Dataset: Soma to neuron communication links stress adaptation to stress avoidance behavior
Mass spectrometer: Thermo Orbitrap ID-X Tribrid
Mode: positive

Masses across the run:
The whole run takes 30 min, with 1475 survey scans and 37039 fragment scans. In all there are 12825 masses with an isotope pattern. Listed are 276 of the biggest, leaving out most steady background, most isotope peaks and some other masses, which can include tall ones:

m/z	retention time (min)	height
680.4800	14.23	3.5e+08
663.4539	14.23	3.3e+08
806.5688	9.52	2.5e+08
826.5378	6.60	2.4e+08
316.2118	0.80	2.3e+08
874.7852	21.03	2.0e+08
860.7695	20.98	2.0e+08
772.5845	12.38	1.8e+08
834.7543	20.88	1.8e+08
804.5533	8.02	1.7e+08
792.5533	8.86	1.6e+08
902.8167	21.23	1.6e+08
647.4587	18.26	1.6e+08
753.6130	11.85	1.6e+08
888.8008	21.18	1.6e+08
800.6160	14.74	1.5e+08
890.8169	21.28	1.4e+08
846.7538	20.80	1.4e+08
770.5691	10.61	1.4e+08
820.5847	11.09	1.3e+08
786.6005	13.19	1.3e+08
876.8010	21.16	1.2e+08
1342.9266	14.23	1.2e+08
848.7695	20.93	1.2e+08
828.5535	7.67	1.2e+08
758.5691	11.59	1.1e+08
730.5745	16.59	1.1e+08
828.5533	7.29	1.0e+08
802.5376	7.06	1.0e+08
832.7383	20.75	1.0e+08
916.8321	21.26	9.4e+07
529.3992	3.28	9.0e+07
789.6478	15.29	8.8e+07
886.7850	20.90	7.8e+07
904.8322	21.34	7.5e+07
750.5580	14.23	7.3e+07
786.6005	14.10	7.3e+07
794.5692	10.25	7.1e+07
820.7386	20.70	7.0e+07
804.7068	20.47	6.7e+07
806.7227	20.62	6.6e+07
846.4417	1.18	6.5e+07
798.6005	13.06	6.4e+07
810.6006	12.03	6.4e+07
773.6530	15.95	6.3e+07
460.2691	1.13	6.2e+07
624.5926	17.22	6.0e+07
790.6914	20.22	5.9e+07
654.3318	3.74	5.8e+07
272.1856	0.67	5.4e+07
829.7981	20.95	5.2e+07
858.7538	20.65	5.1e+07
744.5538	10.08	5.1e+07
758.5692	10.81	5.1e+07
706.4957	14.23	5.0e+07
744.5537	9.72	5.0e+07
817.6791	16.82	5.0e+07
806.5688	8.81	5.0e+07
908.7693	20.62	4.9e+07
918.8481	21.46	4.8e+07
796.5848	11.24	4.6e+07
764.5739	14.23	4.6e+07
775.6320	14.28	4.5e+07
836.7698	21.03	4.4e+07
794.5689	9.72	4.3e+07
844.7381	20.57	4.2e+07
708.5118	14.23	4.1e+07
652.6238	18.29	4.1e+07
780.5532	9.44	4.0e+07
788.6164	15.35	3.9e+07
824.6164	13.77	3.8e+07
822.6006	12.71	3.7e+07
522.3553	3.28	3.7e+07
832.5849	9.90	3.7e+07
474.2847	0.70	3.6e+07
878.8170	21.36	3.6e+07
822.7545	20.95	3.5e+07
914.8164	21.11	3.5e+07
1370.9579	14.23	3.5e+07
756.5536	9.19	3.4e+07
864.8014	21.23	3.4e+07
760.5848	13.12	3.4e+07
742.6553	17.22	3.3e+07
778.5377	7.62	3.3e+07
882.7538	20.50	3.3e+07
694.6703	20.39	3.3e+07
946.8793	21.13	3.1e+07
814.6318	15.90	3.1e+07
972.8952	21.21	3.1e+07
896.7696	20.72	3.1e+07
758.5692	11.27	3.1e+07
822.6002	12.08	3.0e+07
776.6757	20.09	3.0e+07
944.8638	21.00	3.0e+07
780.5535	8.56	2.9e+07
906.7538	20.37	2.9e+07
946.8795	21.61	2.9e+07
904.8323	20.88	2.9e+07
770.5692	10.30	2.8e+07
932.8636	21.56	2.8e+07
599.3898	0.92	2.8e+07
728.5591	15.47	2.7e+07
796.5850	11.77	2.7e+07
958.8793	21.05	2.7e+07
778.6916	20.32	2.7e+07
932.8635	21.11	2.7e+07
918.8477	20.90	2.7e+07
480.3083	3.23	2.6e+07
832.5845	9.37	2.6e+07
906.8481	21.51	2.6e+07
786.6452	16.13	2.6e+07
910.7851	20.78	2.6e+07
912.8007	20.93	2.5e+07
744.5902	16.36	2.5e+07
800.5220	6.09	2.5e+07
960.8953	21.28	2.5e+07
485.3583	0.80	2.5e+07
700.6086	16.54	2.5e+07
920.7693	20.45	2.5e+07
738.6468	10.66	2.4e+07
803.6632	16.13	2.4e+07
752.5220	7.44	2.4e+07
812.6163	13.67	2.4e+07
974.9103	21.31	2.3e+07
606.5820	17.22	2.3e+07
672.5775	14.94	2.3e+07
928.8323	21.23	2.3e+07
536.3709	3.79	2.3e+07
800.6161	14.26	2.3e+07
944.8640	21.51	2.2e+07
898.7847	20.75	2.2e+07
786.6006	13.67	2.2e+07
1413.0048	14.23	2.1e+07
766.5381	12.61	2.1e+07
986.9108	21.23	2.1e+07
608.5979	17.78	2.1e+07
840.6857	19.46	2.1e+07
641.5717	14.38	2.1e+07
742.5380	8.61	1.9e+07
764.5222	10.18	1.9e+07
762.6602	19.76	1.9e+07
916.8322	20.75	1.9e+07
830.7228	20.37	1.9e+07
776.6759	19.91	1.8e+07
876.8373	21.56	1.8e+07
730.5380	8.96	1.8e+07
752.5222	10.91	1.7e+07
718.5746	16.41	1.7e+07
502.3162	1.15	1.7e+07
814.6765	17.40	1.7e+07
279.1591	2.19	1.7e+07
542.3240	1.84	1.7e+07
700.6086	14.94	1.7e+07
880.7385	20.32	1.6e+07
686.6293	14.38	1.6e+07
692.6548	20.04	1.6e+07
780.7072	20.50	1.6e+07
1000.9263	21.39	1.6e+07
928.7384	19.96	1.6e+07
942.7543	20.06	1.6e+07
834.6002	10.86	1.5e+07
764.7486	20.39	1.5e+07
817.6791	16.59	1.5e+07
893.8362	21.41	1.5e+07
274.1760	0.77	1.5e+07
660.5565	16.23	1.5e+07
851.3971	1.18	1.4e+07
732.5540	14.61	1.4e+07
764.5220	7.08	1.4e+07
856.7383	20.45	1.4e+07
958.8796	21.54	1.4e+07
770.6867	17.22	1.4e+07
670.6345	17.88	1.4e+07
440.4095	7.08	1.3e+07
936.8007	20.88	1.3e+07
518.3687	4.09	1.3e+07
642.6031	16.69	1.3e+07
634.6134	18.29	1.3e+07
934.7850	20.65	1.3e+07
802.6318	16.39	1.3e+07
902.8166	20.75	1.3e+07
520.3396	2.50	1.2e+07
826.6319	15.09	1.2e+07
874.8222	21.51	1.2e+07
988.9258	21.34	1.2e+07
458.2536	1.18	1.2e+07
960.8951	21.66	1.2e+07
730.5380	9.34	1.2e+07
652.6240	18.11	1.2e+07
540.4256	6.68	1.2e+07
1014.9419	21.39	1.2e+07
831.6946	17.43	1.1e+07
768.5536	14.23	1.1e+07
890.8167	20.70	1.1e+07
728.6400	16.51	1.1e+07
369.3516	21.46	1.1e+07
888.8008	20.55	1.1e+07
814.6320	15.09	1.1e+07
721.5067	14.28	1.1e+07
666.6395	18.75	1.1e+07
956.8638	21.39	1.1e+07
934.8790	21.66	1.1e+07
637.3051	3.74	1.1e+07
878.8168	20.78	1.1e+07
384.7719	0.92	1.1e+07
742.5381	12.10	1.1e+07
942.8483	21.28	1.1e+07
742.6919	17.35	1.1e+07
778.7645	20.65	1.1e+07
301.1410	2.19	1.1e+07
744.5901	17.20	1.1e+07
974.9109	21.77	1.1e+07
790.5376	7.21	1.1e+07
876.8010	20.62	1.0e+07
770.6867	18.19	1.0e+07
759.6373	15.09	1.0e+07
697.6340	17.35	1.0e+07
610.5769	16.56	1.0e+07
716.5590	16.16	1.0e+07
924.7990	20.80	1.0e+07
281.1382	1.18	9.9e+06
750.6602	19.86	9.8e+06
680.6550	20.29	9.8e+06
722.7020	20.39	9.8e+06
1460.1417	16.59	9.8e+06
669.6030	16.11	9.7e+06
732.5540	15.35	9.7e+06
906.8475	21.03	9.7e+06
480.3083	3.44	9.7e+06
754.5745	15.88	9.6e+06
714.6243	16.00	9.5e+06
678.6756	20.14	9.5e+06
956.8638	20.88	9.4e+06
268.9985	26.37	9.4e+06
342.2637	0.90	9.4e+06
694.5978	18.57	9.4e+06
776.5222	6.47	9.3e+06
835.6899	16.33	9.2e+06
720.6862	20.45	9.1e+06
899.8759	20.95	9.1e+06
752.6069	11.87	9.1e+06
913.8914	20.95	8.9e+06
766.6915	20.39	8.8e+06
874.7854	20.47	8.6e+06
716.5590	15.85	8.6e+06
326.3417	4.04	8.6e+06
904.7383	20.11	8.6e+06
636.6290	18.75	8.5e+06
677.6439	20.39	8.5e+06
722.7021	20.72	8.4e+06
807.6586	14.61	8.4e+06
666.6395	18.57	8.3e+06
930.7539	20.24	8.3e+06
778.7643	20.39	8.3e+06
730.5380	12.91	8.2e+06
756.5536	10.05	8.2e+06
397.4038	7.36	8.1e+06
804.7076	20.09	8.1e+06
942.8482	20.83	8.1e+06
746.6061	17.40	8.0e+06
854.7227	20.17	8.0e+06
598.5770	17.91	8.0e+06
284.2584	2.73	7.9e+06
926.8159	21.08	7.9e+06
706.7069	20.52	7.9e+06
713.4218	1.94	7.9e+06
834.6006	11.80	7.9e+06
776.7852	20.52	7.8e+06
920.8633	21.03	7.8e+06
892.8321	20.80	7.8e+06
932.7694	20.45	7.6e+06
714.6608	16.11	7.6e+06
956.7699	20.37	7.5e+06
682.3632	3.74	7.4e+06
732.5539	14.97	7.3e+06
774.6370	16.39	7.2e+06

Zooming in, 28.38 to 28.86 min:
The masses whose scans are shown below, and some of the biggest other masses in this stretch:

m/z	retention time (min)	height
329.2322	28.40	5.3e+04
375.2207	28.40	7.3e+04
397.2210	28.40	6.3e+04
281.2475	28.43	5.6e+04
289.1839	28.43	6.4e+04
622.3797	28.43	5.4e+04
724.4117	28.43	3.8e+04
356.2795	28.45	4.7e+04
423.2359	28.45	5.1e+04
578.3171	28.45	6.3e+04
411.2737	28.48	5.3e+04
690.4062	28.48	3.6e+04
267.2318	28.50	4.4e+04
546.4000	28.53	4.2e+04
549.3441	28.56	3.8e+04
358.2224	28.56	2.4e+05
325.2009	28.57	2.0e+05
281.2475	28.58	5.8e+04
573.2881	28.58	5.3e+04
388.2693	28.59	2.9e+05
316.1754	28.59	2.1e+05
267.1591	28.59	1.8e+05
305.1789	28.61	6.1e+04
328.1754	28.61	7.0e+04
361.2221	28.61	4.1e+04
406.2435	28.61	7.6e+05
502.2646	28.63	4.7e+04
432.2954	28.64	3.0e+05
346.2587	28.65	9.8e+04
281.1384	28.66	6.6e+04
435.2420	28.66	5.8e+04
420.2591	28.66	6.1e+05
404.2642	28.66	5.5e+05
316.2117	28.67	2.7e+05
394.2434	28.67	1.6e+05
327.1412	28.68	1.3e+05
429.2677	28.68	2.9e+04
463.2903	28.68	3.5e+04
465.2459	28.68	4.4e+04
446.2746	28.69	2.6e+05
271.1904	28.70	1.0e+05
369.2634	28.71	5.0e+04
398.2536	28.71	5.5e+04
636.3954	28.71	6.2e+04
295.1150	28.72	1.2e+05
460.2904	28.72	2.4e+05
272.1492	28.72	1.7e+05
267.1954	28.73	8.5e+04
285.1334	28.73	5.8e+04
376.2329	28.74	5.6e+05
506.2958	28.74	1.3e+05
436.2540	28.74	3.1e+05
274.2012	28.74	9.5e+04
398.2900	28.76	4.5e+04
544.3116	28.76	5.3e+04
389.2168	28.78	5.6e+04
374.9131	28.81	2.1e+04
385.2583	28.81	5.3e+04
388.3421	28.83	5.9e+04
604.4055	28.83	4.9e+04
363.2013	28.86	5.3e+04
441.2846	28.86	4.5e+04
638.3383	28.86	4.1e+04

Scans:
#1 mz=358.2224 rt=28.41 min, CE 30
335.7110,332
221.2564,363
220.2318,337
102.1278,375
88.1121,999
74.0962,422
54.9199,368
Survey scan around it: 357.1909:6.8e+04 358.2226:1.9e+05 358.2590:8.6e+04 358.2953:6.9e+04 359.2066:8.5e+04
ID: Ion formula probably C18H32NO6+. This scan alone may not settle the call. (p = 0.83) The spectrum may be mixed.
Assigned peaks: 74.0962 = C4H12N+; 88.1121 = C5H14N+; 102.1278 = C6H16N+

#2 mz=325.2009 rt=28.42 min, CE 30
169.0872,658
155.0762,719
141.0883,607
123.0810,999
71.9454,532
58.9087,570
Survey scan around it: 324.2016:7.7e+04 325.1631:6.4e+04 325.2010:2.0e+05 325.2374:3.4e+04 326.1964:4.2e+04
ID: Composition C18H29O5+; not identified further. This scan alone may not settle the call. Some main peaks are unassigned, so the spectrum may be mixed.

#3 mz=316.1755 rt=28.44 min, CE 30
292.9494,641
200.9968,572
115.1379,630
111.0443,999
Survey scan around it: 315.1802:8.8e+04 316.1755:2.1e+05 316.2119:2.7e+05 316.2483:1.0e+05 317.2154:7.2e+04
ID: Ion formula probably C15H26NO6+. This scan alone may not settle the call. Some main peaks are unassigned, so the spectrum may be mixed. The spectrum may be mixed.

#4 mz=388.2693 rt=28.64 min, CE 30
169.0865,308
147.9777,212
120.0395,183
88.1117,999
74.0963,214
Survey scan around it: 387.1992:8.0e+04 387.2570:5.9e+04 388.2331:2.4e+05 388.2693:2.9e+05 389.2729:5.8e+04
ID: Ion formula probably C20H38NO6+. (p = 0.65) The spectrum may be mixed.
Assigned peaks: 74.0963 = C4H12N+; 88.1117 = C5H14N+; 169.0865 = C9H13O3+

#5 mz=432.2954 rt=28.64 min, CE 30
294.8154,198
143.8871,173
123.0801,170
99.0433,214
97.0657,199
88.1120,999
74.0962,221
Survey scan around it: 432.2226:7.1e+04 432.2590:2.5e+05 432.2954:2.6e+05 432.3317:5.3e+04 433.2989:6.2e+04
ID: Ion formula probably C22H42NO7+. This scan alone may not settle the call. (p = 0.71) The spectrum may be mixed.
Assigned peaks: 74.0962 = C4H12N+; 88.1120 = C5H14N+; 99.0433 = C5H7O2+; 123.0801 = C8H11O+

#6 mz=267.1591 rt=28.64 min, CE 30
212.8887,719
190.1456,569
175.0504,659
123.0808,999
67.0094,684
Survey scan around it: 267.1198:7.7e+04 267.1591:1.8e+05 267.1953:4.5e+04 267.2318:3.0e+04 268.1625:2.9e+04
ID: Composition C15H23O4+; not identified further. Some main peaks are unassigned, so the spectrum may be mixed.

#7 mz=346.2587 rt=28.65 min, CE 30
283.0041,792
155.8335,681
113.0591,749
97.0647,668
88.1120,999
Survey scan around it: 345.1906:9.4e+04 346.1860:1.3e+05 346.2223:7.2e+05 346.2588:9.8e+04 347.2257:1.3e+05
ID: Composition C18H36NO5+; not identified further. (p = 0.90).
Assigned peaks: 88.1120 = C5H14N+; 97.0647 = C6H9O+; 113.0591 = C6H9O2+

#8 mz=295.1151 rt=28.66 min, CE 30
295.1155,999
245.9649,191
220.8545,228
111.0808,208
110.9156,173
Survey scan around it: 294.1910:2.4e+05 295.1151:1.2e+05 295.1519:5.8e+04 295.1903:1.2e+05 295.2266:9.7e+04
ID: Composition C13H20NaO6+; not identified further. This ion alone may not settle the call. The spectrum may be mixed.

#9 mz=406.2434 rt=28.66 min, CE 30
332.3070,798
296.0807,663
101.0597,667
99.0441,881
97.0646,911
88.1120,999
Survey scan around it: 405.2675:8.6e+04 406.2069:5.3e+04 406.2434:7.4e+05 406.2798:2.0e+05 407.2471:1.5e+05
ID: Ion formula probably C19H36NO8+. (p = 0.65).
Assigned peaks: 88.1120 = C5H14N+; 97.0646 = C6H9O+; 99.0441 = C5H7O2+; 101.0597 = C5H9O2+

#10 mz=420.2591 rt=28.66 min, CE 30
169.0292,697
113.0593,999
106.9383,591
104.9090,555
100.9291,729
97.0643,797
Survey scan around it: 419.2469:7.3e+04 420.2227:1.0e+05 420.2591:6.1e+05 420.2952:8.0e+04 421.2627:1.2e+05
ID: Ion formula probably C20H38NO8+. This scan alone may not settle the call.

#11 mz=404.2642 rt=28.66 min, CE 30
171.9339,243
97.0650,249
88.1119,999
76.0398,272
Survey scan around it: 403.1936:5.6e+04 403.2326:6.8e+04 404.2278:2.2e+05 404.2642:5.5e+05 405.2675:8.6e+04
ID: Ion formula probably C20H38NO7+. (p = 0.54).
Assigned peaks: 76.0398 = C2H6NO2+; 88.1119 = C5H14N+; 97.0650 = C6H9O+

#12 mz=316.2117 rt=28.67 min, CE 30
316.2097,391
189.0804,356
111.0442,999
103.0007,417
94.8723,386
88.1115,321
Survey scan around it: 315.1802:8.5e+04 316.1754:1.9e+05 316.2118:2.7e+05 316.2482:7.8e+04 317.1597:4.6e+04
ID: Ion formula probably C16H30NO5+. This scan alone may not settle the call. (p = 0.75) The spectrum may be mixed.
Assigned peaks: 88.1115 = C5H14N+; 111.0442 = C6H7O2+; 316.2097 = C16H30NO5+ precursor

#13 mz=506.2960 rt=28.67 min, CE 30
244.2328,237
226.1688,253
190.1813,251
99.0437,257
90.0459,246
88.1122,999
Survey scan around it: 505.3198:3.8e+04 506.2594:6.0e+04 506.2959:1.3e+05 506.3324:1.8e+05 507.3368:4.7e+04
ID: Small ions: 99.0437 C5H7O2+, 88.1122 C5H14N+. Tentative formulas, best first: C24H44NO10+, score 0.33. The spectrum may be mixed.

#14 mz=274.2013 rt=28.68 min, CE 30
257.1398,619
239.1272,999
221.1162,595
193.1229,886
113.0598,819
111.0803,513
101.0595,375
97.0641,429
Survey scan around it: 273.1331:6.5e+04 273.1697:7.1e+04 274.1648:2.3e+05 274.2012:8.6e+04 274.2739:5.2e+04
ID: Ion formula probably C14H28NO4+. (p = 0.81) The spectrum may be mixed.
Assigned peaks: 97.0641 = C6H9O+; 101.0595 = C5H9O2+; 111.0803 = C7H11O+; 113.0598 = C6H9O2+; 193.1229 = C12H17O2+

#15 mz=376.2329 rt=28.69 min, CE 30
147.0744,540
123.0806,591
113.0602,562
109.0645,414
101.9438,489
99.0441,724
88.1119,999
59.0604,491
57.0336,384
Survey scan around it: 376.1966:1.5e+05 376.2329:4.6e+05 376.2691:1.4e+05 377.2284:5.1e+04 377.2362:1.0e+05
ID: Ion formula probably C18H34NO7+. This scan alone may not settle the call. (p = 0.87).
Assigned peaks: 57.0336 = C3H5O+; 88.1119 = C5H14N+; 99.0441 = C5H7O2+; 109.0645 = C7H9O+; 113.0602 = C6H9O2+; 123.0806 = C8H11O+

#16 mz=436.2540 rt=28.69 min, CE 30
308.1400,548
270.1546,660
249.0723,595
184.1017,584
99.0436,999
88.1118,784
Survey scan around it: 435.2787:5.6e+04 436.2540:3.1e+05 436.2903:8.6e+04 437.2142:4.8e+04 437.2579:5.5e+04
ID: Ion formula probably C20H38NO9+. This ion alone may not settle the call. (p = 0.69).
Assigned peaks: 88.1118 = C5H14N+; 99.0436 = C5H7O2+; 270.1546 = C10H24NO7+

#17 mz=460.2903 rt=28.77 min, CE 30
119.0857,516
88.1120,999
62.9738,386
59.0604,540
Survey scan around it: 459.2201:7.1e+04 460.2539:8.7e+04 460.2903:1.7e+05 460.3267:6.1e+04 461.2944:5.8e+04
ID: Ion formula probably C23H42NO8+. This scan alone may not settle the call. (p = 0.83) The spectrum may be mixed.
Assigned peaks: 88.1120 = C5H14N+; 119.0857 = C9H11+

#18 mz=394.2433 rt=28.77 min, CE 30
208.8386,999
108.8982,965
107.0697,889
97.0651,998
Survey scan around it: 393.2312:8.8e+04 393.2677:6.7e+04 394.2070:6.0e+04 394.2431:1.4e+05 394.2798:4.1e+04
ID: Ion formula probably C18H36NO8+. This ion alone may not settle the call. Some main peaks are unassigned, so the spectrum may be mixed.

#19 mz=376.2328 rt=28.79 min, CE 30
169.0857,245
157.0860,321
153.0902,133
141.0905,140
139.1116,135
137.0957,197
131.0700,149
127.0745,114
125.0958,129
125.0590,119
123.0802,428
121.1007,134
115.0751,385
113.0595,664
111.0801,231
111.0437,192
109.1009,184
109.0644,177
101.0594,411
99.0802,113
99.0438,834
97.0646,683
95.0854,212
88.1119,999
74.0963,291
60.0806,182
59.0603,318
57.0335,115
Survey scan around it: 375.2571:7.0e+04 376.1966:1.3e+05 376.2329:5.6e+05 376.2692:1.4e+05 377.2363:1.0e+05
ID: Ion formula probably C18H34NO7+. (p = 0.65).
Assigned peaks: 57.0335 = C3H5O+; 95.0854 = C7H11+; 97.0646 = C6H9O+; 99.0438 = C5H7O2+; 99.0802 = C6H11O+; 101.0594 = C5H9O2+; 109.0644 = C7H9O+; 109.1009 = C8H13+; 111.0437 = C6H7O2+; 111.0801 = C7H11O+; 113.0595 = C6H9O2+; 115.0751 = C6H11O2+; 121.1007 = C9H13+; 123.0802 = C8H11O+; 125.0590 = C7H9O2+; 125.0958 = C8H13O+; 127.0745 = C7H11O2+; 131.0700 = C6H11O3+; 137.0957 = C9H13O+; 139.1116 = C9H15O+; 141.0905 = C8H13O2+; 153.0902 = C9H13O2+; 157.0860 = C8H13O3+; 169.0857 = C9H13O3+

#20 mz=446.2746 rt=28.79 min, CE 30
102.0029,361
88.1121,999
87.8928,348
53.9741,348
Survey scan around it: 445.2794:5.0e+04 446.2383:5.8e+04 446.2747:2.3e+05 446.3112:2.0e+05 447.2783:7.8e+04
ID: Ion formula probably C22H40NO8+. This scan alone may not settle the call. Some main peaks are unassigned, so the spectrum may be mixed. The spectrum may be mixed.

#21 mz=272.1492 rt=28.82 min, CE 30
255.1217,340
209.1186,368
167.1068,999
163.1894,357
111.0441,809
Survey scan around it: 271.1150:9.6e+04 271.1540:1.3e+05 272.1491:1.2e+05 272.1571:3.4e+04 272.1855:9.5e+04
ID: Ion formula probably C13H22NO5+. (p = 0.83) The spectrum may be mixed.
Assigned peaks: 111.0441 = C6H7O2+; 167.1068 = C10H15O2+; 255.1217 = C13H19O5+

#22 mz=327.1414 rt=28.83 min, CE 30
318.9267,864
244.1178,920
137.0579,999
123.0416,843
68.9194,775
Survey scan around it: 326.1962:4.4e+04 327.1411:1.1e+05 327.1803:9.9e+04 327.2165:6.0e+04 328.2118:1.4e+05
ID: Ion formula probably C14H24NaO7+. This ion alone may not settle the call. The spectrum may be mixed.

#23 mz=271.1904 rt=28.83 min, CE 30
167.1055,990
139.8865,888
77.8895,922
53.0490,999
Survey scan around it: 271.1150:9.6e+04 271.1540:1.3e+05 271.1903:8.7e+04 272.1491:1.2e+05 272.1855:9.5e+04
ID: Ion formula probably C15H27O4+. This scan alone may not settle the call. Some main peaks are unassigned, so the spectrum may be mixed. The spectrum may be mixed.

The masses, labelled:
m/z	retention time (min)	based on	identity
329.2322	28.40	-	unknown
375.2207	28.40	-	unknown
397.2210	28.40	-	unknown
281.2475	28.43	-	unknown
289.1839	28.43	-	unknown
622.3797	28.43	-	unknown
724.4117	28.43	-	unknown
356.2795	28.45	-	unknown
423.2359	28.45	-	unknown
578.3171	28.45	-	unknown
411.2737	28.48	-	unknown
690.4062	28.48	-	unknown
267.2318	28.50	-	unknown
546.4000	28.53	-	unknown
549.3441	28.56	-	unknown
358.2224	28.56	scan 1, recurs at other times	tentatively C18H32NO6+ (the spectrum may be mixed) (perhaps background, or a peak's tail)
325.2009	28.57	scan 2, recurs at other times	probably C18H29O5+ (the spectrum may be mixed) (perhaps background, or a peak's tail)
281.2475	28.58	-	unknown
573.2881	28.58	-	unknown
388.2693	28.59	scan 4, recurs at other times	tentatively C20H38NO6+ (the spectrum may be mixed) (perhaps background, or a peak's tail)
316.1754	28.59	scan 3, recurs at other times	tentatively C15H26NO6+ (the spectrum may be mixed) (perhaps background, or a peak's tail)
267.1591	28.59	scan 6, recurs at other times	probably C15H23O4+ (the spectrum may be mixed) (perhaps background, or a peak's tail)
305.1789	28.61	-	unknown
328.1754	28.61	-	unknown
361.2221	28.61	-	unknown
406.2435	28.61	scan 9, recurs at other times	tentatively C19H36NO8+ (perhaps background, or a peak's tail)
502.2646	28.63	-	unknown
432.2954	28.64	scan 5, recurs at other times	tentatively C22H42NO7+ (the spectrum may be mixed) (perhaps background, or a peak's tail)
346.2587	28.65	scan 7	C18H36NO5+
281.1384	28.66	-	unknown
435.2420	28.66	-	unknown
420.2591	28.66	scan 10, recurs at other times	tentatively C20H38NO8+ (perhaps background, or a peak's tail)
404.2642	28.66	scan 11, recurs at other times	tentatively C20H38NO7+ (perhaps background, or a peak's tail)
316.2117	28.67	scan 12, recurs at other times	tentatively C16H30NO5+ (the spectrum may be mixed) (perhaps background, or a peak's tail)
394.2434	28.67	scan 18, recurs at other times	tentatively C18H36NO8+ (the spectrum may be mixed) (perhaps background, or a peak's tail)
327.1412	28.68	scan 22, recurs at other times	tentatively C14H24NaO7+ (the spectrum may be mixed) (perhaps background, or a peak's tail)
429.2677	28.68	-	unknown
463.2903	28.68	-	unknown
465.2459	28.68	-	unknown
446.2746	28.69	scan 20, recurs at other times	tentatively C22H40NO8+ (the spectrum may be mixed) (perhaps background, or a peak's tail)
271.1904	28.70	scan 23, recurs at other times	tentatively C15H27O4+ (the spectrum may be mixed) (perhaps background, or a peak's tail)
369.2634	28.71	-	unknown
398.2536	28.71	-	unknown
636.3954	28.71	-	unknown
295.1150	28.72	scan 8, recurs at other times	probably C13H20NaO6+ (the spectrum may be mixed) (perhaps background, or a peak's tail)
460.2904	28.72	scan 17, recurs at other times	tentatively C23H42NO8+ (the spectrum may be mixed) (perhaps background, or a peak's tail)
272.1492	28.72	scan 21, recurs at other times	tentatively C13H22NO5+ (the spectrum may be mixed) (perhaps background, or a peak's tail)
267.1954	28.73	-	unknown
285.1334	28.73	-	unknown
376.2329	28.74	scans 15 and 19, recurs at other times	tentatively C18H34NO7+ (perhaps background, or a peak's tail)
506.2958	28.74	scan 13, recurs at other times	unknown (perhaps background, or a peak's tail)
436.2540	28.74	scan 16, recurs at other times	tentatively C20H38NO9+ (perhaps background, or a peak's tail)
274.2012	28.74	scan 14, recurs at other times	tentatively C14H28NO4+ (the spectrum may be mixed) (perhaps background, or a peak's tail)
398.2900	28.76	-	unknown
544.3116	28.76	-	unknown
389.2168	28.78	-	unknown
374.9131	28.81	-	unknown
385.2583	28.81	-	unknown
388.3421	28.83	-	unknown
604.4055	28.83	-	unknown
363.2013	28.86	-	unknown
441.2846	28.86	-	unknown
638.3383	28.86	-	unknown